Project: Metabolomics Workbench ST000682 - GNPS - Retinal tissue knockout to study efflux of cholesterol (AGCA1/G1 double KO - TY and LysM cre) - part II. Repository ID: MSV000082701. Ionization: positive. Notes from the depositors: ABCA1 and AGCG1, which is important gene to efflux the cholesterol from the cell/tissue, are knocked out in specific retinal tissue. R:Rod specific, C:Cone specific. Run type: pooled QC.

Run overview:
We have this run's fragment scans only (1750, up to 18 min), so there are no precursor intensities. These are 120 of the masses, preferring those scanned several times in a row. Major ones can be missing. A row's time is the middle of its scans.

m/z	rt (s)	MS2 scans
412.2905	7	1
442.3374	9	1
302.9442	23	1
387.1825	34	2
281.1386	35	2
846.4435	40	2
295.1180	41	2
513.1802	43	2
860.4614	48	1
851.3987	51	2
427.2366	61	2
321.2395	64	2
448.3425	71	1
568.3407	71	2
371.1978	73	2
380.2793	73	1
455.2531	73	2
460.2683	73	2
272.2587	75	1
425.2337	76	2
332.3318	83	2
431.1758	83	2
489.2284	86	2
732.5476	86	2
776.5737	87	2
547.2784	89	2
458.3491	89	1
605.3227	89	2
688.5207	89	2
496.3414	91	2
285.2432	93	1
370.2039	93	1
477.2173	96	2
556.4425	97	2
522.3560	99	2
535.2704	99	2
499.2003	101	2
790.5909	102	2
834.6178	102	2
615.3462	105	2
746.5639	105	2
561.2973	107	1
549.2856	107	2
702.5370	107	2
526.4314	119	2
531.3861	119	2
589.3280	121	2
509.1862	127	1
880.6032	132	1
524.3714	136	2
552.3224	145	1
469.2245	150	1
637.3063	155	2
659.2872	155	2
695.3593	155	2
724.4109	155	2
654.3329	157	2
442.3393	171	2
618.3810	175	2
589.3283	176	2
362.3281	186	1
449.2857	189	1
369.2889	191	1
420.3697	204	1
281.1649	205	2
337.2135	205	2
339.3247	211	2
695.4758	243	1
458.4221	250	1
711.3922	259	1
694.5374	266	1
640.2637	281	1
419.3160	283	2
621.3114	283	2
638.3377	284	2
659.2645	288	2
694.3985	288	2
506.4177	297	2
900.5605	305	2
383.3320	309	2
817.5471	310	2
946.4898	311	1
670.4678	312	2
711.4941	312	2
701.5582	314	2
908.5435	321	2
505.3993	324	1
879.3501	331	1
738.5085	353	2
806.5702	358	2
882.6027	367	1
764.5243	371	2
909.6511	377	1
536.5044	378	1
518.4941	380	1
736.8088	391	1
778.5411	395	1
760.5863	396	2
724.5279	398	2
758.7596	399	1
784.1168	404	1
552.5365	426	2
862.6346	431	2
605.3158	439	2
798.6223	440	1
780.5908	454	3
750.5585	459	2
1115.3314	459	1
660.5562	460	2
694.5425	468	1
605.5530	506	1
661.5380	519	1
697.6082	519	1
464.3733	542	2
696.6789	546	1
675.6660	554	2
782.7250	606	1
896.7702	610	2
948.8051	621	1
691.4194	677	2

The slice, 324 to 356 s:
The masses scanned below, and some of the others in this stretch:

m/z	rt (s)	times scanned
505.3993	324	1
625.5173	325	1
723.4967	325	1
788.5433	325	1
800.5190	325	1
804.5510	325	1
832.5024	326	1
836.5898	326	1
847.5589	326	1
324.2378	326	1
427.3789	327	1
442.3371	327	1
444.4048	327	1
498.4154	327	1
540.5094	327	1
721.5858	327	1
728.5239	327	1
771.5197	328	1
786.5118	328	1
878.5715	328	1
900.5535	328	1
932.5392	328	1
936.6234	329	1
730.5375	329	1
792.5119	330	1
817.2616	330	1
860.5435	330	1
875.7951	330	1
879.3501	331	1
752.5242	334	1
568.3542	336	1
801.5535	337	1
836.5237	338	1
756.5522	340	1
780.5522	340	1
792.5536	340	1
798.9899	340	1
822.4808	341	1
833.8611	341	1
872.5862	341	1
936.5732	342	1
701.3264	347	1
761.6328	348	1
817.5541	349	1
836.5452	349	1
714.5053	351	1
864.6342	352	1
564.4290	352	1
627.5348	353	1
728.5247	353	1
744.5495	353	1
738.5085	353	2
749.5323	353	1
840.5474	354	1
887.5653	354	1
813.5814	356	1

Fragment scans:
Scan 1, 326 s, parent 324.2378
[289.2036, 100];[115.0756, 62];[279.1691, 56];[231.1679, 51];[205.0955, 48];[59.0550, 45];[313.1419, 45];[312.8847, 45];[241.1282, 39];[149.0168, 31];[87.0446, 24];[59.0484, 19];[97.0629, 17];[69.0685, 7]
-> Small ions: 115.0756 C6H11O2+, 87.0446 C4H7O2+, 59.0484 C3H7O+.

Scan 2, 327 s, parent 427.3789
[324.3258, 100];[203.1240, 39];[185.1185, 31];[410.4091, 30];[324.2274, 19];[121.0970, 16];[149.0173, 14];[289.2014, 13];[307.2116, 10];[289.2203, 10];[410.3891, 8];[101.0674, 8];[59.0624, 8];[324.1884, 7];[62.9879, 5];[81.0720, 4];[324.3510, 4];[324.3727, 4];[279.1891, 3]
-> Ion formula probably C26H51O4+. Some main peaks are unassigned, so the spectrum may be mixed.

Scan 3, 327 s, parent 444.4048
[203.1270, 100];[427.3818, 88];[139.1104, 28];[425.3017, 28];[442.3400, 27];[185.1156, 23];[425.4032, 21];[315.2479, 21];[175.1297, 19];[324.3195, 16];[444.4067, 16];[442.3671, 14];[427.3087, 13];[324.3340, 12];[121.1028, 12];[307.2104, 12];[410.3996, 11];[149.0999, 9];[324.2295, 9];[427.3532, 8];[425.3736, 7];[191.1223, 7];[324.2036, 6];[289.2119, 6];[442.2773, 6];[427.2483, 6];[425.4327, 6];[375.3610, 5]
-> Composition C26H54NO4+; not identified further. A better scan would help confirm this.

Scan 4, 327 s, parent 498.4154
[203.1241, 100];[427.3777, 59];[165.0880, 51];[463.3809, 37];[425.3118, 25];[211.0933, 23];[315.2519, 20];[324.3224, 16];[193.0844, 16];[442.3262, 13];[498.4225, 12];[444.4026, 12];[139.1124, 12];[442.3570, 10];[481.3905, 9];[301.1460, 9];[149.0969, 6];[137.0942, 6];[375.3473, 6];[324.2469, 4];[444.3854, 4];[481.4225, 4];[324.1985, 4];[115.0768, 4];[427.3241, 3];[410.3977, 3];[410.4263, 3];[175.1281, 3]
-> Composition C29H56NO5+; not identified further. A better scan would help confirm this.

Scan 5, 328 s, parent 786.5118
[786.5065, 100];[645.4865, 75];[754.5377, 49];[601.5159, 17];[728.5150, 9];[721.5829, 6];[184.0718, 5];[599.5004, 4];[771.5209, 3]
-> The ion is best explained as C45H73NO8P+.
Assigned peaks: 599.5004 C39H67O4+ (C6H6NO4P lost) | 601.5159 C39H69O4+ (C6H4NO4P lost) | 645.4865 C43H65O4+ (C2H8NO4P lost) | 728.5150 C44H73O6P+• | 786.5065 C45H73NO8P+ precursor

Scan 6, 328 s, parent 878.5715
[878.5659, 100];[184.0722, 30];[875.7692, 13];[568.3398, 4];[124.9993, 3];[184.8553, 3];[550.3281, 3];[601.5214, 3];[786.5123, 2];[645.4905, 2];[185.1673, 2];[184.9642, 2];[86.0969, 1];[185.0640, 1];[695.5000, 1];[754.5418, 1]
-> Lipid: PC 44:12 (C52H80NO8P, [M+H]+). Sum composition; the individual chains are not resolved.
Assigned peaks: 86.0969 C5H12N+ | 124.9993 C2H6O4P+ | 184.0722 C5H15NO4P+ | 550.3281 C30H49NO6P+ | 878.5659 C52H81NO8P+ precursor

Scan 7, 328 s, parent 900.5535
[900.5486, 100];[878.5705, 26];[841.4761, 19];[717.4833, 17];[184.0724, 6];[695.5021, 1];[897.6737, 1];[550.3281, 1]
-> Elutes with scan 6, and the two masses fit one molecule, C52H80NO8P, as [M+H]+ there and [M+Na]+ here. That would make the ion C52H80NNaO8P+.
Assigned peaks: 841.4761 C49H71NaO8P+ (C3H9N lost) | 900.5486 C52H80NNaO8P+ precursor

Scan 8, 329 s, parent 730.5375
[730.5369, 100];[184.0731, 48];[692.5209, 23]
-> Likely formula C40H76NO8P ([M+H]+, ion C40H77NO8P+). Estimated probability 0.89. Class: Glycerophospholipids.
Assigned peaks: 184.0731 C5H15NO4P+ | 692.5209 C37H75NO8P+ (C3H2 lost) | 730.5369 C40H77NO8P+ precursor

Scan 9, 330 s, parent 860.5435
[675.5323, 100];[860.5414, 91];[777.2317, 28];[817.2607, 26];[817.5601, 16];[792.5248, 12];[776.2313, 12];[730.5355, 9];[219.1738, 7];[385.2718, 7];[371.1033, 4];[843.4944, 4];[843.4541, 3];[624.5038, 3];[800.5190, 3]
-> PS 42:8, C48H78NO10P, [M+H]+; phosphatidylserine by its class-specific fragments. Sum composition; the individual chains are not resolved.
Assigned peaks: 219.1738 C15H23O+ | 371.1033 C20H20O5P+ | 792.5248 C45H77O9P+• | 860.5414 C48H79NO10P+ precursor

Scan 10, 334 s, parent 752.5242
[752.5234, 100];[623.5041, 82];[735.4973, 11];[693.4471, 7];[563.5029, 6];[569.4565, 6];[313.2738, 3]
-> Comes out with scan 8, and the two masses fit one molecule, C40H76NO8P, as [M+H]+ there and [M+Na]+ here. Going by this scan only: [M+NH4]+ of C42H71O8P; probably CCC=CCC=CCC=CCC=CCC=CCC=CCCC(=O)OC(COC(=O)CCCCCCCCCCCCCCC)COP(=O)(O)OC or a near isomer. Estimated probability 0.81.
Assigned peaks: 563.5029 C36H67O4+ (C6H8NO4P lost) | 693.4471 C39H66O8P+ (C3H9N lost) | 735.4973 C42H72O8P+ (NH3 lost) | 752.5234 C42H75NO8P+ precursor

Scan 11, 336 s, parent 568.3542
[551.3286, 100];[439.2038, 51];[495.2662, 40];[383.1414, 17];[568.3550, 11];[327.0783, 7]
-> Likely formula C34H47O4P ([M+NH4]+, ion C34H51NO4P+). Estimated probability 0.90.
Structure candidates for C34H47O4P [M+NH4]+, most likely first: bis(2,4-ditert-butylphenyl) phenyl phosphate, CC(C)(C)c1ccc(OP(=O)(Oc2ccccc2)Oc2ccc(C(C)(C)C)cc2C(C)(C)C)c(C(C)(C)C)c1, p=22% | CC(C)(C)c1ccc(OP(=O)(Oc2ccc(C(C)(C)C)cc2)Oc2ccc(C(C)(C)C)cc2C(C)(C)C)cc1 (in silico), p=12% | none of these, p=66%
Assigned peaks: 327.0783 C18H16O4P+ | 383.1414 C22H24O4P+ (C12H27N lost) | 439.2038 C26H32O4P+ (C8H19N lost) | 495.2662 C30H40O4P+ (C4H11N lost) | 551.3286 C34H48O4P+ (NH3 lost) | 568.3550 C34H51NO4P+ precursor

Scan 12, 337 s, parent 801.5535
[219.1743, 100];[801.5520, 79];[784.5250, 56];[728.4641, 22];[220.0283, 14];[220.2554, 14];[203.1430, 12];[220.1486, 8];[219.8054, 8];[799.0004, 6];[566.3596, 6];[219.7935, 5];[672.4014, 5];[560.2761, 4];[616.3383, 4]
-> Tentatively Irganox 3114, CC(C)(C)c1cc(Cn2c(=O)n(Cc3cc(C(C)(C)C)c(O)c(C(C)(C)C)c3)c(=O)n(Cc3cc(C(C)(C)C)c(O)c(C(C)(C)C)c3)c2=O)cc(C(C)(C)C)c1O (C48H69N3O6, [M+NH4]+). Estimated probability 0.66. Class: Benzene and substituted derivatives.
Structure candidates for C48H69N3O6 [M+NH4]+, most likely first: Irganox 3114, CC(C)(C)c1cc(Cn2c(=O)n(Cc3cc(C(C)(C)C)c(O)c(C(C)(C)C)c3)c(=O)n(Cc3cc(C(C)(C)C)c(O)c(C(C)(C)C)c3)c2=O)cc(C(C)(C)C)c1O, p=66% | none of these, p=34%
Assigned peaks: 203.1430 C14H19O+ | 219.1743 C15H23O+ | 560.2761 C32H38N3O6+ | 672.4014 C40H54N3O6+ (C8H19N lost) | 728.4641 C44H62N3O6+ (C4H11N lost) | 784.5250 C48H70N3O6+ (NH3 lost) | 801.5520 C48H73N4O6+ precursor

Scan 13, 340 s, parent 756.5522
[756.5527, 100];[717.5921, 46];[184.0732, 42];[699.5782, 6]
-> Ion formula probably C42H79NO8P+.

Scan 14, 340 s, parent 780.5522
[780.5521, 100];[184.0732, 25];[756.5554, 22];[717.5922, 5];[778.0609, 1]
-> Likely formula C44H78NO8P ([M+H]+, ion C44H79NO8P+).

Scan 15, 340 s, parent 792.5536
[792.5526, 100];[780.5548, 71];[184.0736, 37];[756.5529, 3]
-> Ion formula probably C45H79NO8P+.
Assigned peaks: 184.0736 C5H15NO4P+ | 792.5526 C45H79NO8P+ precursor

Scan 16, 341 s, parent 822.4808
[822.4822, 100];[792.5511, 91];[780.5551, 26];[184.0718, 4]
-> Comes out with scan 12, and together they fit one molecule, C48H69N3O6, as [M+NH4]+ there and [M+K]+ here. The ion is then C48H69KN3O6+.

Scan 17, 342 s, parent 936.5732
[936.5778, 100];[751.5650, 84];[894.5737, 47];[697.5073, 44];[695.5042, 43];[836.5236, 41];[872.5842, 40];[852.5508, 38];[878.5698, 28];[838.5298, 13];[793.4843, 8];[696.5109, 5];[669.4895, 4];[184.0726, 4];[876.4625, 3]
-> Likely the lipid PS 48:12 (C54H82NO10P, [M+H]+). A better scan would help confirm this. Estimated probability 0.74.
Assigned peaks: 184.0726 C5H15NO4P+ | 696.5109 C43H71NO4P+ | 836.5236 C49H75NO8P+ (C5H8O2 lost) | 852.5508 C50H79NO8P+ (C4H4O2 lost) | 878.5698 C52H81NO8P+ (C2H2O2 lost) | 894.5737 C53H83O9P+• | 936.5778 C54H83NO10P+ precursor

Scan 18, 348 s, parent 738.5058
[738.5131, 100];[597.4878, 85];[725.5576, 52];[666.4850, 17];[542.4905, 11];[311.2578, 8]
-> PE 36:5, C41H72NO8P, [M+H]+; phosphatidylethanolamine by its class-specific fragments. Sum composition; the individual chains are not resolved.
Assigned peaks: 311.2578 C19H35O3+ | 542.4905 C36H64NO2+ (C5H9O6P lost) | 597.4878 C39H65O4+ (C2H8NO4P lost) | 666.4850 C38H69NO6P+ (C3H4O2 lost) | 738.5131 C41H73NO8P+ precursor

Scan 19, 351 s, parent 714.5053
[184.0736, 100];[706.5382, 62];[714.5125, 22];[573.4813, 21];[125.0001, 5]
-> Ion formula probably C39H73NO8P+. A better scan would help confirm this. Estimated probability 0.69.
Assigned peaks: 125.0001 C2H6O4P+ | 184.0736 C5H15NO4P+ | 714.5125 C39H73NO8P+ precursor

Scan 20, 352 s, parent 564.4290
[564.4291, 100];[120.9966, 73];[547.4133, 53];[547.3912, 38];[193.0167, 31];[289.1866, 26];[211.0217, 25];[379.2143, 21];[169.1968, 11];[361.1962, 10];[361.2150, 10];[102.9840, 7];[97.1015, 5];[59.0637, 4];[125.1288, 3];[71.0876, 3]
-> Composition C30H62NO6S+; not identified further. A better scan would help confirm this.

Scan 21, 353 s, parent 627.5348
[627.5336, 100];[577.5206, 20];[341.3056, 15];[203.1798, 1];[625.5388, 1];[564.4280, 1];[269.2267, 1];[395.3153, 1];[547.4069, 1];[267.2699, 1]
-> Likely formula C41H72O5 ([M+H-H2O]+, ion C41H71O4+). Estimated probability 0.79.
Assigned peaks: 203.1798 C15H23+ | 269.2267 C20H29+ | 341.3056 C21H41O3+ | 395.3153 C24H43O4+ | 577.5206 C37H69O4+ (C4H2 lost) | 627.5336 C41H71O4+ precursor

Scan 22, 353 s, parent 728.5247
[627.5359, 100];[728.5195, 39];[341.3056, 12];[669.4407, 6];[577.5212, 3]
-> Tentatively the lipid PC 30:0 (C38H76NO8P, [M+Na]+). A better scan would help confirm this. Estimated probability 0.67.
Assigned peaks: 341.3056 C21H41O3+ | 728.5195 C38H76NNaO8P+ precursor

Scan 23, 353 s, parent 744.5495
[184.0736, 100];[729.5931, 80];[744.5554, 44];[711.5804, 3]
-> Ion formula probably C41H79NO8P+.
Assigned peaks: 184.0736 C5H15NO4P+ | 744.5554 C41H79NO8P+ precursor

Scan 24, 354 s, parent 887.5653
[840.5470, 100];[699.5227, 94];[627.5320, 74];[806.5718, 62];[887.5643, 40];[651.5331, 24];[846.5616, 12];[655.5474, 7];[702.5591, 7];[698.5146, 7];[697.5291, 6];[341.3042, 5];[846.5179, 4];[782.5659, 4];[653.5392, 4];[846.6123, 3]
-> Tentatively the lipid PI 38:4 (C47H83O13P, [M+H]+). Estimated probability 0.58.
Assigned peaks: 341.3042 C21H41O3+ | 627.5320 C41H71O4+ | 697.5291 C44H74O4P+ | 840.5470 C46H81O11P+• | 846.5616 C45H83O12P+• | 887.5643 C47H84O13P+ precursor

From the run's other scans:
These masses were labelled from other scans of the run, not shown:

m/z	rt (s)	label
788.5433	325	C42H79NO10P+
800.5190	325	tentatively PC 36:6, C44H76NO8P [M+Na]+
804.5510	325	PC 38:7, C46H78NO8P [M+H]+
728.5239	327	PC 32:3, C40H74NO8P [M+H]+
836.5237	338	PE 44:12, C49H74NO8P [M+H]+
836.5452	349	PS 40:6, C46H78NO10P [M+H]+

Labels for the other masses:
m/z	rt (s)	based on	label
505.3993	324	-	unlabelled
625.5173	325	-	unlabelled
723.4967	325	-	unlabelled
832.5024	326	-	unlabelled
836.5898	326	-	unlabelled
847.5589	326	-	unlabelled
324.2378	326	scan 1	unlabelled
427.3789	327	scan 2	tentatively C26H51O4+ (the spectrum may be mixed)
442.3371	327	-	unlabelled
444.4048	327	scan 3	probably C26H54NO4+
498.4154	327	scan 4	probably C29H56NO5+
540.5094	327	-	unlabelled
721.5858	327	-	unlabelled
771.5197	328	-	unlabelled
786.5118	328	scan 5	C45H73NO8P+
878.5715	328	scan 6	PC 44:12, C52H80NO8P [M+H]+
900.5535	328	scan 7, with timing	probably [M+Na]+ of the molecule that gives 878.5715 (PC 44:12)
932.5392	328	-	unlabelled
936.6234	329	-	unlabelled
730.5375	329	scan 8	probably C40H76NO8P [M+H]+
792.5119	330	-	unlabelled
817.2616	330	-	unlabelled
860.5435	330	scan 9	PS 42:8, C48H78NO10P [M+H]+
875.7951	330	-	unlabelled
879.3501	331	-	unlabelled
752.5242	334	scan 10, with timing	likely CCC=CCC=CCC=CCC=CCC=CCC=CCCC(=O)OC(COC(=O)CCCCCCCCCCCCCCC)COP(=O)(O)OC or an isomer, C42H71O8P [M+NH4]+, though it may just be [M+Na]+ of the molecule that gives 730.5375 (C40H76NO8P)
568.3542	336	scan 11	probably C34H47O4P [M+NH4]+
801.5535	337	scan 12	tentatively Irganox 3114, C48H69N3O6 [M+NH4]+, usually a lab contaminant
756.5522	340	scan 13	tentatively C42H79NO8P+
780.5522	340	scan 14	probably C44H78NO8P [M+H]+
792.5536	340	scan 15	tentatively C45H79NO8P+
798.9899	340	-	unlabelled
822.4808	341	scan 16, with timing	probably [M+K]+ of the molecule that gives 801.5535 (tentatively Irganox 3114), usually a lab contaminant
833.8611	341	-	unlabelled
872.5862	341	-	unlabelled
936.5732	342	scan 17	likely PS 48:12, C54H82NO10P [M+H]+
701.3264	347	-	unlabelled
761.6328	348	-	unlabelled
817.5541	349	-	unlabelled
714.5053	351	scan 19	tentatively C39H73NO8P+
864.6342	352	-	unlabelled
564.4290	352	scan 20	probably C30H62NO6S+
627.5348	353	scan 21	probably C41H72O5 [M+H-H2O]+
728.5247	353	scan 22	tentatively PC 30:0, C38H76NO8P [M+Na]+
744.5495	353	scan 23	tentatively C41H79NO8P+
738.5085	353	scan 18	PE 36:5, C41H72NO8P [M+H]+
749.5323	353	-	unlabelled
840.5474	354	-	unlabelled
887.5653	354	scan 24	tentatively PI 38:4, C47H83O13P [M+H]+
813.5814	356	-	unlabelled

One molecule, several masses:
- At 328 s, 2 masses probably come from one molecule, PC 44:12 (C52H80NO8P): 878.5715 [M+H]+ and 900.5535 [M+Na]+.
- At 337 s, 2 masses probably come from one molecule, tentatively Irganox 3114 (C48H69N3O6), usually a lab contaminant: 801.5535 [M+NH4]+ and 822.4808 [M+K]+.